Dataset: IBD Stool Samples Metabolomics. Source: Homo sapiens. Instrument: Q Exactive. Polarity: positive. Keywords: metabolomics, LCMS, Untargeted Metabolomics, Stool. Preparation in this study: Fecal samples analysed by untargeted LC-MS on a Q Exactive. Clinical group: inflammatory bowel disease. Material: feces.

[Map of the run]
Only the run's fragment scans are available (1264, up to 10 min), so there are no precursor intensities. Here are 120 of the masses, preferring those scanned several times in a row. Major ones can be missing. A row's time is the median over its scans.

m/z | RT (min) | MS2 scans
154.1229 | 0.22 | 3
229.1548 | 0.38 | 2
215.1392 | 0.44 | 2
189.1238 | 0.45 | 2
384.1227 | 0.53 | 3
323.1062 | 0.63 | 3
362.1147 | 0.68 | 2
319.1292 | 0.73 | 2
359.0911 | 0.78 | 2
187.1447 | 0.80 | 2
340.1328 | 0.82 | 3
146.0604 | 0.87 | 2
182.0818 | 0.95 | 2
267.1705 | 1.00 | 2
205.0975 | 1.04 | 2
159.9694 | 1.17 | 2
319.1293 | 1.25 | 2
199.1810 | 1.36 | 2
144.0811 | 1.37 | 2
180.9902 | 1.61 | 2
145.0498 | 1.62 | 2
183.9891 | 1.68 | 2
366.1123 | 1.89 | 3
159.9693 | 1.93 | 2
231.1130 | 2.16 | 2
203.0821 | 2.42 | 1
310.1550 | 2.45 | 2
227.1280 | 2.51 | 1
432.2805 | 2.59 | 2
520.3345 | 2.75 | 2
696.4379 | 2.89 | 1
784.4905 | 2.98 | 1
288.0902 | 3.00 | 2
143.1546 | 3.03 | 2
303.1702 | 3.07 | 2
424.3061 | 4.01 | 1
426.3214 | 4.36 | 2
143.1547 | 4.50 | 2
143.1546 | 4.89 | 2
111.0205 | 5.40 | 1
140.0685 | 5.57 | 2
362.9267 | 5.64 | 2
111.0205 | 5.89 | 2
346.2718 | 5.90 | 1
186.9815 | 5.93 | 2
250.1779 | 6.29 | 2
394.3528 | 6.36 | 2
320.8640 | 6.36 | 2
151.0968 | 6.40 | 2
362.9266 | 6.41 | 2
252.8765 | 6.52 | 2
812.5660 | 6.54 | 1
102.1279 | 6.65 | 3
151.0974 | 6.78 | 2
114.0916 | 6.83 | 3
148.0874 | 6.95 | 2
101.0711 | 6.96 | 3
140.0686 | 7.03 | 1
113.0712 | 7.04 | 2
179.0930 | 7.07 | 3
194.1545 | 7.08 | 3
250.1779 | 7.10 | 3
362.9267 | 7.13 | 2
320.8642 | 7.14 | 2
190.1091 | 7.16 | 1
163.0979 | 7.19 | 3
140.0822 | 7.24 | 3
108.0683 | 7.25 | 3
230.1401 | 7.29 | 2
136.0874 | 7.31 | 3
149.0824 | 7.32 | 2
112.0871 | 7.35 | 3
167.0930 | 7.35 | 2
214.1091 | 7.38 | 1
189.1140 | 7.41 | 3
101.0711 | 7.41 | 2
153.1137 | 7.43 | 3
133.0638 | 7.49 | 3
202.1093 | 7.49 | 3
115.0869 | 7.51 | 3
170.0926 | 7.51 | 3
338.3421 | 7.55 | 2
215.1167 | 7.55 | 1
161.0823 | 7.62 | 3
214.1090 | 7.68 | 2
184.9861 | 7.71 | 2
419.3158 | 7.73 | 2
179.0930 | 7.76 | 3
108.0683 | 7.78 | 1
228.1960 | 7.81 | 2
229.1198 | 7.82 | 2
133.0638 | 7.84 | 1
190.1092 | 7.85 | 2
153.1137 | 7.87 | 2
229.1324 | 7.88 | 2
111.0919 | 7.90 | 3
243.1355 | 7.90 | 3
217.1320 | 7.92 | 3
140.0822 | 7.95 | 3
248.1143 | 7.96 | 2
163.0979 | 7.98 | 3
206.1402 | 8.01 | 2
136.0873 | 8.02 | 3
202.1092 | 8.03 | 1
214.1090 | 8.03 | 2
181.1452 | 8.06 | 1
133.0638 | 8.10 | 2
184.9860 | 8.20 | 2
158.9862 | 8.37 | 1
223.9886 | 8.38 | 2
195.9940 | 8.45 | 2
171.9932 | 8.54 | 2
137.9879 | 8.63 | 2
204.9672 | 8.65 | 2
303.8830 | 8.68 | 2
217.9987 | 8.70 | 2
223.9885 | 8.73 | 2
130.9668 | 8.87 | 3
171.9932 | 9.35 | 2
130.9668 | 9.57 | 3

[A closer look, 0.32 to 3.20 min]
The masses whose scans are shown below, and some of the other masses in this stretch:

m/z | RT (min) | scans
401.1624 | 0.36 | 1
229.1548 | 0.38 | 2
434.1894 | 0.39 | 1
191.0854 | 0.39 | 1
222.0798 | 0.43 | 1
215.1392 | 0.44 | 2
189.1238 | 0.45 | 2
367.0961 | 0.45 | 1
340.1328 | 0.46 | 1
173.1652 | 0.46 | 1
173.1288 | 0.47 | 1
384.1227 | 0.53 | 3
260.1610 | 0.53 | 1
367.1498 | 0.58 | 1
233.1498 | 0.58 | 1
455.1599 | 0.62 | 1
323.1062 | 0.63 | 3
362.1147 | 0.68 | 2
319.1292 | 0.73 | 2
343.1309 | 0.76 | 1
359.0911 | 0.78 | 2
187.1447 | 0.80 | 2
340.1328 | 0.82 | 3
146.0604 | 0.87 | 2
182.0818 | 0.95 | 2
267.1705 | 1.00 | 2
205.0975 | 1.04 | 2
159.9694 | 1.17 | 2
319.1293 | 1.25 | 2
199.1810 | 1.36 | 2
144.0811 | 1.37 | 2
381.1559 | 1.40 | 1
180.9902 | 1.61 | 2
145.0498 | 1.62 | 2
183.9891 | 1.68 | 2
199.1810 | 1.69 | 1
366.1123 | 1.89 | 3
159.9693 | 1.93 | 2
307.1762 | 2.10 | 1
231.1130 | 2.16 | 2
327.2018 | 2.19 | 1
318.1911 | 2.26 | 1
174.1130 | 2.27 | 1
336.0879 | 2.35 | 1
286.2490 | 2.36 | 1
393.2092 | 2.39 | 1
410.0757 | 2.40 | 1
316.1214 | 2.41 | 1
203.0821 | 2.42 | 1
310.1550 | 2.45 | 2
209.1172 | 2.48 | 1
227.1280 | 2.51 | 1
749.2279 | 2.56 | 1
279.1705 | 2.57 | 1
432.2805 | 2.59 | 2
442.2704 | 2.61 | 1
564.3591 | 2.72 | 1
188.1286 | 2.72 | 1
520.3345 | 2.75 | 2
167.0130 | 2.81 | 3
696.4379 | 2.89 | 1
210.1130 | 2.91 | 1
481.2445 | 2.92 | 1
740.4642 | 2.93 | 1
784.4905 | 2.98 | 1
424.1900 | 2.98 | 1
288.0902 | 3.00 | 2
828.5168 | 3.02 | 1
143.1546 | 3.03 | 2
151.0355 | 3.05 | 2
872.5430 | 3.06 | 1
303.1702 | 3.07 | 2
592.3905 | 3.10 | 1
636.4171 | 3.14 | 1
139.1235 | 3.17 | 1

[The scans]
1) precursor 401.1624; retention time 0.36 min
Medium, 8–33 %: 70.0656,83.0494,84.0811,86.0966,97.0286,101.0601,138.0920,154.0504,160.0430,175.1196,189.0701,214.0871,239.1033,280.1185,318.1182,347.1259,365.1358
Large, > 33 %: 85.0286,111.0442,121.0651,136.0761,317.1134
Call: By mass alone: 154.0504 C7H8NO3+, 138.0920 C8H12NO+, 136.0761 C8H10NO+, 121.0651 C8H9O+, 111.0442 C6H7O2+, 101.0601 C5H9O2+, 97.0286 C5H5O2+, 86.0966 C5H12N+, 85.0286 C4H5O2+, 84.0811 C5H10N+, 83.0494 C5H7O+, 70.0656 C4H8N+. Commonly read as 136.0761 (tyrosine immonium), 86.0966 (leucine or isoleucine immonium), 84.0811 (lysine or pipecolate immonium), though other structures fit.

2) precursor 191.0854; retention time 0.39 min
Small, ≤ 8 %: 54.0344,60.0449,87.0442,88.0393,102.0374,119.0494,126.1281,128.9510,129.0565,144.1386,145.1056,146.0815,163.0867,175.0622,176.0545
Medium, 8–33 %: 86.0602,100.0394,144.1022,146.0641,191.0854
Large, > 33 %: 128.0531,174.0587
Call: Tentative composition C7H15N2O2S+.
Peaks: 86.0602: C4H8NO+; 100.0394: C4H6NO2+ (loss of C3H9NS); 128.0531: C6H10NS+ (loss of CH5NO2); 144.1022: C7H14NO2+ (loss of HNS); 146.0641: C6H12NOS+ (loss of CH3NO); 174.0587: C7H12NO2S+ (loss of NH3); 191.0854: C7H15N2O2S+ precursor
Structure candidates for C7H14N2O2S [M+H]+, most likely first: 0.09 2-(3-aminopropyl)-1,3-thiazolidine-4-carboxylic acid, NCCCC1NC(C(=O)O)CS1; 0.04 CC1(C)SC(CN)NC1C(=O)O; 0.87 something else

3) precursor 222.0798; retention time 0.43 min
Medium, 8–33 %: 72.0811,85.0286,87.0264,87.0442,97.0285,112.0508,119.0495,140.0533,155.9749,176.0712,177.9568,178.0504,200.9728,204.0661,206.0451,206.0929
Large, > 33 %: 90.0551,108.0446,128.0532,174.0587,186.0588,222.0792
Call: Mass differences fit 2 H2O to 186.0588. Formula candidates: C8H16NO4S+, score 0.88. Top candidate: [M+H]+ of C8H15NO4S. Assuming C8H16NO4S+: peaks explained: 186.0588 C8H12NO2S+, 174.0587 C7H12NO2S+, 140.0533 C7H10NS+, 128.0532 C6H10NS+, 119.0495 C8H7O+, 108.0446 C6H6NO+, 97.0285 C5H5O2+, 90.0551 C3H8NO2+, 87.0442 C4H7O2+, 87.0264 C4H7S+, 85.0286 C4H5O2+, 72.0811 C4H10N+.

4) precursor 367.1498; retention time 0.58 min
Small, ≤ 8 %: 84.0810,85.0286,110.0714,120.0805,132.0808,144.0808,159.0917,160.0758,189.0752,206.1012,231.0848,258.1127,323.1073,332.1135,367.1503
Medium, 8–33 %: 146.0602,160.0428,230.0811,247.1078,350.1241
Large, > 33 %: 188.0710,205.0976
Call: C17H23N2O7+; most likely C17H22N2O7 as [M+H]+. No structure assigned.
Peaks: 84.0810: C5H10N+; 85.0286: C4H5O2+; 146.0602: C9H8NO+; 160.0758: C10H10NO+; 188.0710: C11H10NO2+; 205.0976: C11H13N2O2+; 230.0811: C13H12NO3+; 247.1078: C13H15N2O3+; 332.1135: C17H18NO6+ (loss of H2O + NH3); 350.1241: C17H20NO7+ (loss of NH3); 367.1503: C17H23N2O7+ precursor
Structure candidates for C17H22N2O7 [M+H]+, most likely first: 0.29 Tryptophan 2-C-mannoside, NC(Cc1c(C2OC(CO)C(O)C(O)C2O)[nH]c2ccccc12)C(=O)O; 0.09 1-beta-D-Glucopyranosyl-L-tryptophan, NC(Cc1cn(C2OC(CO)C(O)C(O)C2O)c2ccccc12)C(=O)O; 0.04 NC(Cc1c[nH]c2ccccc12)C(=O)OC1C(O)OC(CO)C(O)C1O; 0.58 something else

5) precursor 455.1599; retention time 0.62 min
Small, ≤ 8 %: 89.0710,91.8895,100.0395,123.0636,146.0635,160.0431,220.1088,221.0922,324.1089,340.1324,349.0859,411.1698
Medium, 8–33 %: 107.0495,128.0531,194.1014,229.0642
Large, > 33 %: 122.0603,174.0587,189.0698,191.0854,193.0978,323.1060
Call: C19H27N4O7S+; most likely C19H26N4O7S as [M+H]+. No structure assigned.
Peaks: 89.0710: C3H9N2O+; 100.0395: C4H6NO2+; 107.0495: C7H7O+; 122.0603: C7H8NO+; 128.0531: C6H10NS+; 146.0635: C6H12NOS+; 160.0431: C6H10NO2S+; 174.0587: C7H12NO2S+; 193.0978: C10H13N2O2+; 220.1088: C11H14N3O2+; 221.0922: C11H13N2O3+; 229.0642: C9H13N2O3S+; 323.1060: C15H19N2O4S+; 340.1324: C15H22N3O4S+; 349.0859: C16H17N2O5S+; 411.1698: C18H27N4O5S+ (loss of CO2)
Structure candidates for C19H26N4O7S [M+H]+, most likely first: 0.10 CC(N)C(=O)NC(C(=O)NC(C(=O)O)C1NC(C(=O)O)C(C)(C)S1)c1ccc(O)cc1 (in silico); 0.90 something else

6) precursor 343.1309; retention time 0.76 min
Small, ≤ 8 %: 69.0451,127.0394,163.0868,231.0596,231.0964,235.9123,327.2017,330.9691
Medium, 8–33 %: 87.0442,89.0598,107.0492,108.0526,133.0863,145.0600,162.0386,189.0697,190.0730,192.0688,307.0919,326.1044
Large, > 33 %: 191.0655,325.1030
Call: By mass alone: 133.0863 C6H13O3+, 107.0492 C7H7O+, 89.0598 C4H9O2+, 87.0442 C4H7O2+, 69.0451 C3H5N2+.

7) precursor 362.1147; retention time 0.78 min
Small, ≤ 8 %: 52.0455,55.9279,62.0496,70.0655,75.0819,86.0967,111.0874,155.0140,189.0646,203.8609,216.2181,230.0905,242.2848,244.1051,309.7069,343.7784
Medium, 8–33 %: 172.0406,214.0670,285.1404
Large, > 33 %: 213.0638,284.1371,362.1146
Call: Tentatively CC1(C)SC(CNC(=O)C(N)c2ccc(O)cc2)NC1C(=O)O (C15H21N3O4S, [M+Na]+).
Peaks: 172.0406: C5H11NNaO2S+; 213.0638: C10H10N2NaO2+; 230.0905: C10H13N3NaO2+; 284.1371: C14H19N3NaO2+ (loss of CH2O2S); 362.1146: C15H21N3NaO4S+ precursor
Structure candidates for C15H21N3O4S [M+Na]+, most likely first: 0.55 CC1(C)SC(CNC(=O)C(N)c2ccc(O)cc2)NC1C(=O)O; 0.45 something else

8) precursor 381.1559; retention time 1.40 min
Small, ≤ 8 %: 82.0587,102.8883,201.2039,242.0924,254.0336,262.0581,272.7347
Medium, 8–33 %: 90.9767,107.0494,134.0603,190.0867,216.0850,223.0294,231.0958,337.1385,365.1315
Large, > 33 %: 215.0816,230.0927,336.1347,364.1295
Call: C20H21N4O4+; most likely C20H20N4O4 as [M+H]+. No structure assigned.
Peaks: 107.0494: C7H7O+; 134.0603: C8H8NO+; 190.0867: C11H12NO2+; 215.0816: C12H11N2O2+; 230.0927: C12H12N3O2+; 242.0924: C13H12N3O2+; 336.1347: C19H18N3O3+ (loss of CH3NO); 364.1295: C20H18N3O4+ (loss of NH3)

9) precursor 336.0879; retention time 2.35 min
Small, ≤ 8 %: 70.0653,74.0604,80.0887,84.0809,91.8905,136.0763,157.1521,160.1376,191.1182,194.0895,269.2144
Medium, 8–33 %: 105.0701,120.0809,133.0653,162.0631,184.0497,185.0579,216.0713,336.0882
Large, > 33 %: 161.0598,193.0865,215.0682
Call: Tentative composition C14H19NNaO5S+.
Peaks: 70.0653: C4H8N+; 74.0604: C3H8NO+; 84.0809: C5H10N+; 105.0701: C8H9+; 120.0809: C8H10N+; 133.0653: C9H9O+; 136.0763: C8H10NO+; 161.0598: C10H9O2+; 184.0497: C10H9NaO2+•; 185.0579: C10H10NaO2+; 193.0865: C11H13O3+; 215.0682: C11H12NaO3+; 336.0882: C14H19NNaO5S+ precursor

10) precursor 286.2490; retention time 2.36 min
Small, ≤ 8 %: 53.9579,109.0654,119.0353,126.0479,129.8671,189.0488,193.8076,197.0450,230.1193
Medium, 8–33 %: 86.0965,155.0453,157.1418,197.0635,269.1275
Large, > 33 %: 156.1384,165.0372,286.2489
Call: Ion formula C15H32N3O2+; adduct and structure open. A better scan would help confirm this.
Peaks: 86.0965: C5H12N+; 109.0654: C7H9O+; 156.1384: C9H18NO+; 286.2489: C15H32N3O2+ precursor

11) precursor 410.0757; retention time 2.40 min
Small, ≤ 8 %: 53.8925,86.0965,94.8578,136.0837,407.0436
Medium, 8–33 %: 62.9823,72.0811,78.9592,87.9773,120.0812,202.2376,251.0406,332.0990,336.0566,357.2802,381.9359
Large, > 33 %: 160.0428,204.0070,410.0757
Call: By mass alone: 120.0812 C8H10N+, 86.0965 C5H12N+, 72.0811 C4H10N+. Formula candidates: C18H21ClN3O2S2+, score 0.31.

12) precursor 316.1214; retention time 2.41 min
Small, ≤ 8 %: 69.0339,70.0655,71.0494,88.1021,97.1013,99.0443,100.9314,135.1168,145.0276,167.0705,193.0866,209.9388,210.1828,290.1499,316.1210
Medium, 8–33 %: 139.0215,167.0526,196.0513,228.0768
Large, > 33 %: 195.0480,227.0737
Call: Formula candidates: C14H22NO5S+, score 0.76. Top candidate: [M+H]+ of C14H21NO5S. Assuming C14H22NO5S+: assigned ions: 227.0737 C11H15O3S+, 195.0480 C10H11O2S+, 167.0705 C9H11O3+, 167.0526 C9H11OS+, 139.0215 C7H7OS+, 99.0443 C5H7O2+, 70.0655 C4H8N+.

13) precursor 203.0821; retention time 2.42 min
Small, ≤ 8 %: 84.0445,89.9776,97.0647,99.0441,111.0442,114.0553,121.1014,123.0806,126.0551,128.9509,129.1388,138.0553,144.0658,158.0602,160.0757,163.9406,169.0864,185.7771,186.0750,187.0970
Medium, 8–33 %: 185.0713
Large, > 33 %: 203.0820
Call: Tentative composition C11H11N2O2+.
Peaks: 84.0445: C4H6NO+; 99.0441: C5H7O2+; 111.0442: C6H7O2+ (loss of C5H4N2); 114.0553: C5H8NO2+ (loss of C6H3N); 126.0551: C6H8NO2+ (loss of C5H3N); 138.0553: C7H8NO2+ (loss of C4H3N); 158.0602: C10H8NO+ (loss of CH3NO); 160.0757: C10H10NO+ (loss of HNCO); 185.0713: C11H9N2O+ (loss of H2O); 203.0820: C11H11N2O2+ precursor
Structure candidates for C11H10N2O2 [M+H]+, most likely first: 0.26 Vasicinone, O=c1c2ccccc2nc2n1CCC2O; 0.74 something else

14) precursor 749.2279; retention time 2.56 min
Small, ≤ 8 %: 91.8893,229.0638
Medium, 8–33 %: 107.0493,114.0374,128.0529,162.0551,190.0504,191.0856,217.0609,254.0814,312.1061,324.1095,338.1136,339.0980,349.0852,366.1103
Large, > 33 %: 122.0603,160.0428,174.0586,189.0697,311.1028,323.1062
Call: C32H41N6O11S2+; most likely C32H40N6O11S2 as [M+H]+. No structure assigned.
Peaks: 107.0493: C7H7O+; 114.0374: C5H8NS+; 122.0603: C7H8NO+; 128.0529: C6H10NS+; 160.0428: C6H10NO2S+; 162.0551: C9H8NO2+; 174.0586: C7H12NO2S+; 190.0504: C10H8NO3+; 323.1062: C15H19N2O4S+; 366.1103: C20H20N3S2+
Structure candidates for C32H40N6O11S2 [M+H]+, most likely first: 0.35 CC1(C)SC(C(NC(=O)C(NC(=O)C(NC(=O)C(N)c2ccc(O)cc2)C2NC(C(=O)O)C(C)(C)S2)c2ccc(O)cc2)C(=O)O)NC1C(=O)O; 0.06 CC1(C)SC(CNC(=O)C(NC(=O)C(NC(=O)C(NC(=O)O)c2ccc(O)cc2)C2NC(C(=O)O)C(C)(C)S2)c2ccc(O)cc2)NC1C(=O)O (in silico); 0.03 CC1(C)SC(CN(C(=O)O)C(=O)C(NC(=O)C(NC(=O)C(N)c2ccc(O)cc2)C2NC(C(=O)O)C(C)(C)S2)c2ccc(O)cc2)NC1C(=O)O (in silico); 0.56 something else

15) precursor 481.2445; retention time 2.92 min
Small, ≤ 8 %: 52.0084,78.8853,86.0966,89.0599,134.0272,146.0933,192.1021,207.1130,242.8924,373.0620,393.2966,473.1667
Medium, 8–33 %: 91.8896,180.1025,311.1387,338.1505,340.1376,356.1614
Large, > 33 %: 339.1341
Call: By mass alone: 89.0599 C4H9O2+, 86.0966 C5H12N+.

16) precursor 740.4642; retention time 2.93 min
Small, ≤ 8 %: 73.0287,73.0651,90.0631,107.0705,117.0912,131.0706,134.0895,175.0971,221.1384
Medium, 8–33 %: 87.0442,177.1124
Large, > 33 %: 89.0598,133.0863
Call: [M+NH4]+ of C32H66O17, probably HO-PEG16-OH, OCCOCCOCCOCCOCCOCCOCCOCCOCCOCCOCCOCCOCCOCCOCCOCCO.
Peaks: 87.0442: C4H7O2+; 89.0598: C4H9O2+ (*CCOCCO); 131.0706: C6H11O3+; 133.0863: C6H13O3+ (*CCOCCOCCO); 177.1124: C8H17O4+ (*CCOCCOCCOCCO)
Structure candidates for C32H66O17 [M+NH4]+, most likely first: 0.84 HO-PEG16-OH, OCCOCCOCCOCCOCCOCCOCCOCCOCCOCCOCCOCCOCCOCCOCCOCCO; 0.16 something else

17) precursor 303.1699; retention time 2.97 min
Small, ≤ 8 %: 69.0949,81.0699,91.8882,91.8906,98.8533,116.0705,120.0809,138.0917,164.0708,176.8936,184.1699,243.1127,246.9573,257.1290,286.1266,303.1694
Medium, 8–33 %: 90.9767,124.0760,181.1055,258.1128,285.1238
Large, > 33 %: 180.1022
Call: Tentative composition C17H23N2O3+.
Peaks: 124.0760: C7H10NO+; 138.0917: C8H12NO+; 180.1022: C10H14NO2+; 243.1127: C14H15N2O2+ (loss of C3H8O); 257.1290: C15H17N2O2+ (loss of C2H6O); 258.1128: C15H16NO3+ (loss of C2H7N); 303.1694: C17H23N2O3+ precursor

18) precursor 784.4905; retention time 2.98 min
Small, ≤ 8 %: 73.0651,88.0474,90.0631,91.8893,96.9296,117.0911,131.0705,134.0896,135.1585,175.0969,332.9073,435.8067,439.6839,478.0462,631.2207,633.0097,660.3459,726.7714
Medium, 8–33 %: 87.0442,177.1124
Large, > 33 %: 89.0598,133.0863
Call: [M+NH4]+ of C34H70O18, probably HO-PEG17-OH, OCCOCCOCCOCCOCCOCCOCCOCCOCCOCCOCCOCCOCCOCCOCCOCCOCCO.
Peaks: 87.0442: C4H7O2+; 89.0598: C4H9O2+ (*CCOCCO); 131.0705: C6H11O3+; 133.0863: C6H13O3+ (*CCOCCOCCO); 177.1124: C8H17O4+ (*CCOCCOCCOCCO)
Structure candidates for C34H70O18 [M+NH4]+, most likely first: 0.87 HO-PEG17-OH, OCCOCCOCCOCCOCCOCCOCCOCCOCCOCCOCCOCCOCCOCCOCCOCCOCCO; 0.13 something else

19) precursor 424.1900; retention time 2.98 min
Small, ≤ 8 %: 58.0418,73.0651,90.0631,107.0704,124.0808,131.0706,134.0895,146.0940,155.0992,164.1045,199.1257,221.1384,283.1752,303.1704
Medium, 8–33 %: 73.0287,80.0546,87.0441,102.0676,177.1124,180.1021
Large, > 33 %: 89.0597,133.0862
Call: Tentative composition C20H30N3O5S+. This ion alone may not settle the call.
Peaks: 73.0287: C3H5O2+; 87.0441: C4H7O2+; 180.1021: C10H14NO2+; 199.1257: C10H19N2S+

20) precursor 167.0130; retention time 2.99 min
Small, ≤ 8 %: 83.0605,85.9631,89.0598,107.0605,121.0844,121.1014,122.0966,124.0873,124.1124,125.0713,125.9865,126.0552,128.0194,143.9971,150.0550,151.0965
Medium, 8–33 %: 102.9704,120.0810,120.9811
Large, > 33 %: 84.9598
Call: Likely inorganic or metal-containing ion.

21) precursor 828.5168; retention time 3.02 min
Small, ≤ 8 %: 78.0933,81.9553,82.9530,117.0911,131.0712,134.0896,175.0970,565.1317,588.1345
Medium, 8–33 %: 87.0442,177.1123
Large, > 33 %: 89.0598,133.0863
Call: Tentatively OCCOCCOCCOCCOCCOCCOCCOCCOCCOCCOCCOCCOCCOCCOCCOCCOCCOCCO (C36H74O19, [M+NH4]+).
Peaks: 87.0442: C4H7O2+; 89.0598: C4H9O2+; 133.0863: C6H13O3+; 175.0970: C8H15O4+; 177.1123: C8H17O4+
Structure candidates for C36H74O19 [M+NH4]+, most likely first: 0.70 OCCOCCOCCOCCOCCOCCOCCOCCOCCOCCOCCOCCOCCOCCOCCOCCOCCOCCO; 0.30 something else

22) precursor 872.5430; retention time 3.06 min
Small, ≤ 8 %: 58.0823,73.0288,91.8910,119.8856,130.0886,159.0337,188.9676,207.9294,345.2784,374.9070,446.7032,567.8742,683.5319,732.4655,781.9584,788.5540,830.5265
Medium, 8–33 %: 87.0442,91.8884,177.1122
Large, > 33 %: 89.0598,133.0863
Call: By mass alone: 133.0863 C6H13O3+, 89.0598 C4H9O2+, 87.0442 C4H7O2+, 73.0288 C3H5O2+. Commonly read as 133.0863 (polyethylene glycol unit), 89.0598 (polyethylene glycol unit), though other structures fit.

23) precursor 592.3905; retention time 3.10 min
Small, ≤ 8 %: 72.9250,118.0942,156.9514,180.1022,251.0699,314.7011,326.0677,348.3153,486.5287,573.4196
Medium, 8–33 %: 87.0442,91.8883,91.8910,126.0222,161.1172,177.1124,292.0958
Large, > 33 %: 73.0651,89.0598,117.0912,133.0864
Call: Tentatively CCOCCOCCOCCOCCOCCOCCOCCOCCOCCOCCOCCOCCO (C26H54O13, [M+NH4]+).
Peaks: 73.0651: C4H9O+; 87.0442: C4H7O2+; 89.0598: C4H9O2+; 117.0912: C6H13O2+; 133.0864: C6H13O3+; 161.1172: C8H17O3+; 177.1124: C8H17O4+; 180.1022: C10H14NO2+
Structure candidates for C26H54O13 [M+NH4]+, most likely first: 0.60 CCOCCOCCOCCOCCOCCOCCOCCOCCOCCOCCOCCOCCO; 0.40 something else

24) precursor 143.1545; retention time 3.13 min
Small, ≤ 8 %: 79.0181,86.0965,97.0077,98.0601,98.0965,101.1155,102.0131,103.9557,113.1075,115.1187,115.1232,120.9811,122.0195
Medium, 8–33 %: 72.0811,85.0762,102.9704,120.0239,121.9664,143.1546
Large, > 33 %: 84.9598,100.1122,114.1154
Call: C8H19N2+; most likely C8H18N2 as [M+H]+. No structure assigned.
Peaks: 72.0811: C4H10N+ (loss of C4H9N); 85.0762: C4H9N2+ (loss of C4H10); 98.0965: C6H12N+ (loss of C2H7N); 100.1122: C6H14N+ (loss of C2H5N); 143.1546: C8H19N2+ precursor

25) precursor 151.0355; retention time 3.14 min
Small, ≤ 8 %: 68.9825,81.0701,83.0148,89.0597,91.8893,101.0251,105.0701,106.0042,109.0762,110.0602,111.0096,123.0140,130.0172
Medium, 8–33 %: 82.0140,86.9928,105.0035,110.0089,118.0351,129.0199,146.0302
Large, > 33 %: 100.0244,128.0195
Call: Probably not a sample metabolite as such: magnesium adduct ion, MgC5H7N2O2+.

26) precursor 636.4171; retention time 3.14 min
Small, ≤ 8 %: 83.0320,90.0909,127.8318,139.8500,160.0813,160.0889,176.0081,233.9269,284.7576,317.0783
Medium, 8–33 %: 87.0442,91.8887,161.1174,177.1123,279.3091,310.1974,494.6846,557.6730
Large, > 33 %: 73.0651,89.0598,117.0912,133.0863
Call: Tentatively CCOCCOCCOCCOCCOCCOCCOCCOCCOCCOCCOCCOCCOCCO (C28H58O14, [M+NH4]+).
Peaks: 73.0651: C4H9O+; 87.0442: C4H7O2+; 89.0598: C4H9O2+; 117.0912: C6H13O2+; 133.0863: C6H13O3+; 161.1174: C8H17O3+; 177.1123: C8H17O4+
Structure candidates for C28H58O14 [M+NH4]+, most likely first: 0.65 CCOCCOCCOCCOCCOCCOCCOCCOCCOCCOCCOCCOCCOCCO; 0.35 something else

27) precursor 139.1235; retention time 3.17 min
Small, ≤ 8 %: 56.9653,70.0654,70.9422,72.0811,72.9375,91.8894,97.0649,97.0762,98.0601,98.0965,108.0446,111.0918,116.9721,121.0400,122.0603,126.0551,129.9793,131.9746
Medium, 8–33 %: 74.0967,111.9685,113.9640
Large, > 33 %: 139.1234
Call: Tentative composition C8H15N2+. A better scan would help confirm this.

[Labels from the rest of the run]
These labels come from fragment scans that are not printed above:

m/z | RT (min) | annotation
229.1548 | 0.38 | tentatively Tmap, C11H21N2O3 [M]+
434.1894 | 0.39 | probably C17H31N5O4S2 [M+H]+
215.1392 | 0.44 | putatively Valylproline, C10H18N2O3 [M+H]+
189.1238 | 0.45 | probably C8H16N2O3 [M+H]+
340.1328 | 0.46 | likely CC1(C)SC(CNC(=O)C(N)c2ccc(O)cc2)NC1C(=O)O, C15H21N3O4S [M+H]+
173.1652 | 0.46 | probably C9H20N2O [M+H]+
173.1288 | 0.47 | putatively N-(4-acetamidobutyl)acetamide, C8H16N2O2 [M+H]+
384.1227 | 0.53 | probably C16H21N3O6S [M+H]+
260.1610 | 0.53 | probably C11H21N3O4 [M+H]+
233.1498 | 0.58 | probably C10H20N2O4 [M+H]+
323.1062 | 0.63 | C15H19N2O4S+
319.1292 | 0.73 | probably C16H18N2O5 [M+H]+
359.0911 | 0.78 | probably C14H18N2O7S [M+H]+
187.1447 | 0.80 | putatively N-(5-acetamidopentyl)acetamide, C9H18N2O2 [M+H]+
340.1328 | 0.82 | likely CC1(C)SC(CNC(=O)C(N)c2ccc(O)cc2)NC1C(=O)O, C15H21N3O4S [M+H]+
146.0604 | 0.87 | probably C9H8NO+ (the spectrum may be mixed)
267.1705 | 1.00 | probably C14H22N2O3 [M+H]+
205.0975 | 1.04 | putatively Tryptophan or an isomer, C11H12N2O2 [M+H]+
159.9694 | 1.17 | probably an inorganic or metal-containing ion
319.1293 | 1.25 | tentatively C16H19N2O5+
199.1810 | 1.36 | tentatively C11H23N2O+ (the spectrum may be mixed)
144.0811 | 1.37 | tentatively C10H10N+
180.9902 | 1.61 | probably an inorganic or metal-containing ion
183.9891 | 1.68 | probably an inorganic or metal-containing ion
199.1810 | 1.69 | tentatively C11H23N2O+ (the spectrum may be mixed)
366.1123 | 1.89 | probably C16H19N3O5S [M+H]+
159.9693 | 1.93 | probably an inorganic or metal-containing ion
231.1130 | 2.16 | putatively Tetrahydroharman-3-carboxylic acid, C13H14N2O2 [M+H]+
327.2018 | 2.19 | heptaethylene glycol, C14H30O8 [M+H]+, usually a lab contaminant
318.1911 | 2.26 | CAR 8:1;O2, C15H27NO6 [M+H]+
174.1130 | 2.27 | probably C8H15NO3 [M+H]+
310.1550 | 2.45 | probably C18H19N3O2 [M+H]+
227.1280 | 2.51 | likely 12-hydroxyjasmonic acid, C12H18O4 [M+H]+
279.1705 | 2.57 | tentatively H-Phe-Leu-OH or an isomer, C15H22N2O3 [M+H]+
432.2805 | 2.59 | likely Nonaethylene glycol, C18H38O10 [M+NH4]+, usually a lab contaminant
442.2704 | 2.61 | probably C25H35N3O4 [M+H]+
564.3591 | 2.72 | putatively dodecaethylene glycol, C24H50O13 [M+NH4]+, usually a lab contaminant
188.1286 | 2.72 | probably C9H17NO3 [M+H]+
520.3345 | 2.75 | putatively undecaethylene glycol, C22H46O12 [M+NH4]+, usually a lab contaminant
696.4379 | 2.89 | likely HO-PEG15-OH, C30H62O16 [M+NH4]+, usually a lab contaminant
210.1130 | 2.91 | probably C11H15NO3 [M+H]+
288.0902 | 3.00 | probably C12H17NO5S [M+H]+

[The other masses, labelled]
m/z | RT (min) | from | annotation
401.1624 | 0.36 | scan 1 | unknown
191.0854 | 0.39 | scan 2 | tentatively C7H15N2O2S+
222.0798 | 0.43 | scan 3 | unknown
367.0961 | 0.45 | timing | probably [M+H-NH3]+ of the molecule that gives 384.1227 (C16H21N3O6S)
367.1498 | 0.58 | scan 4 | probably C17H22N2O7 [M+H]+
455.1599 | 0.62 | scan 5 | probably C19H26N4O7S [M+H]+
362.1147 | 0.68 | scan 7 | tentatively CC1(C)SC(CNC(=O)C(N)c2ccc(O)cc2)NC1C(=O)O, C15H21N3O4S [M+Na]+
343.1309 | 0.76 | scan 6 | unknown
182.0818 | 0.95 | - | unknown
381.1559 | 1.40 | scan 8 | probably C20H20N4O4 [M+H]+
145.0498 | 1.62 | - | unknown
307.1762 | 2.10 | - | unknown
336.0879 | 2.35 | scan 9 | tentatively C14H19NNaO5S+
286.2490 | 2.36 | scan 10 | probably C15H32N3O2+
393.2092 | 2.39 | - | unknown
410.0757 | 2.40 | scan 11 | unknown
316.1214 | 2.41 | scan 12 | unknown
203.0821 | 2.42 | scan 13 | tentatively C11H11N2O2+
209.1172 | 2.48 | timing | probably [M+H-H2O]+ of the molecule that gives 227.1280 (likely 12-hydroxyjasmonic acid)
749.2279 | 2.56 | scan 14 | probably C32H40N6O11S2 [M+H]+
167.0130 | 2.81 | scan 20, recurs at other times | probably an inorganic or metal-containing ion (perhaps background, or a peak's tail)
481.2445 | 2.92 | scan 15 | unknown
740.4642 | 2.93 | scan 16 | likely HO-PEG16-OH, C32H66O17 [M+NH4]+, usually a lab contaminant
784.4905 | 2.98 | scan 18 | likely HO-PEG17-OH, C34H70O18 [M+NH4]+, usually a lab contaminant
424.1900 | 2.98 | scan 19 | tentatively C20H30N3O5S+
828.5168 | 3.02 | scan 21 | tentatively OCCOCCOCCOCCOCCOCCOCCOCCOCCOCCOCCOCCOCCOCCOCCOCCOCCOCCO, C36H74O19 [M+NH4]+, usually a lab contaminant
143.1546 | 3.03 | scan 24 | probably C8H18N2 [M+H]+
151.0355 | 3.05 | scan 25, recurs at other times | probably a magnesium adduct ion (perhaps background, or a peak's tail)
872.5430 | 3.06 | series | probably an ethoxylated polymer, one of a series 44.026 Da apart in neutral mass
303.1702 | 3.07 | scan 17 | tentatively C17H23N2O3+
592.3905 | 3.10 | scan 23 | tentatively CCOCCOCCOCCOCCOCCOCCOCCOCCOCCOCCOCCOCCO, C26H54O13 [M+NH4]+, usually a lab contaminant
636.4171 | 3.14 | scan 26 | tentatively CCOCCOCCOCCOCCOCCOCCOCCOCCOCCOCCOCCOCCOCCO, C28H58O14 [M+NH4]+, usually a lab contaminant
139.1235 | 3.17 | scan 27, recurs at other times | tentatively C8H15N2+ (perhaps background, or a peak's tail)

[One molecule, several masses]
- At 0.53 min, 2 masses probably come from one molecule, C16H21N3O6S: 384.1227 [M+H]+ and 367.0961 [M+H-NH3]+.
- At 2.51 min, 2 masses probably come from one molecule, likely 12-hydroxyjasmonic acid (C12H18O4): 227.1280 [M+H]+ and 209.1172 [M+H-H2O]+.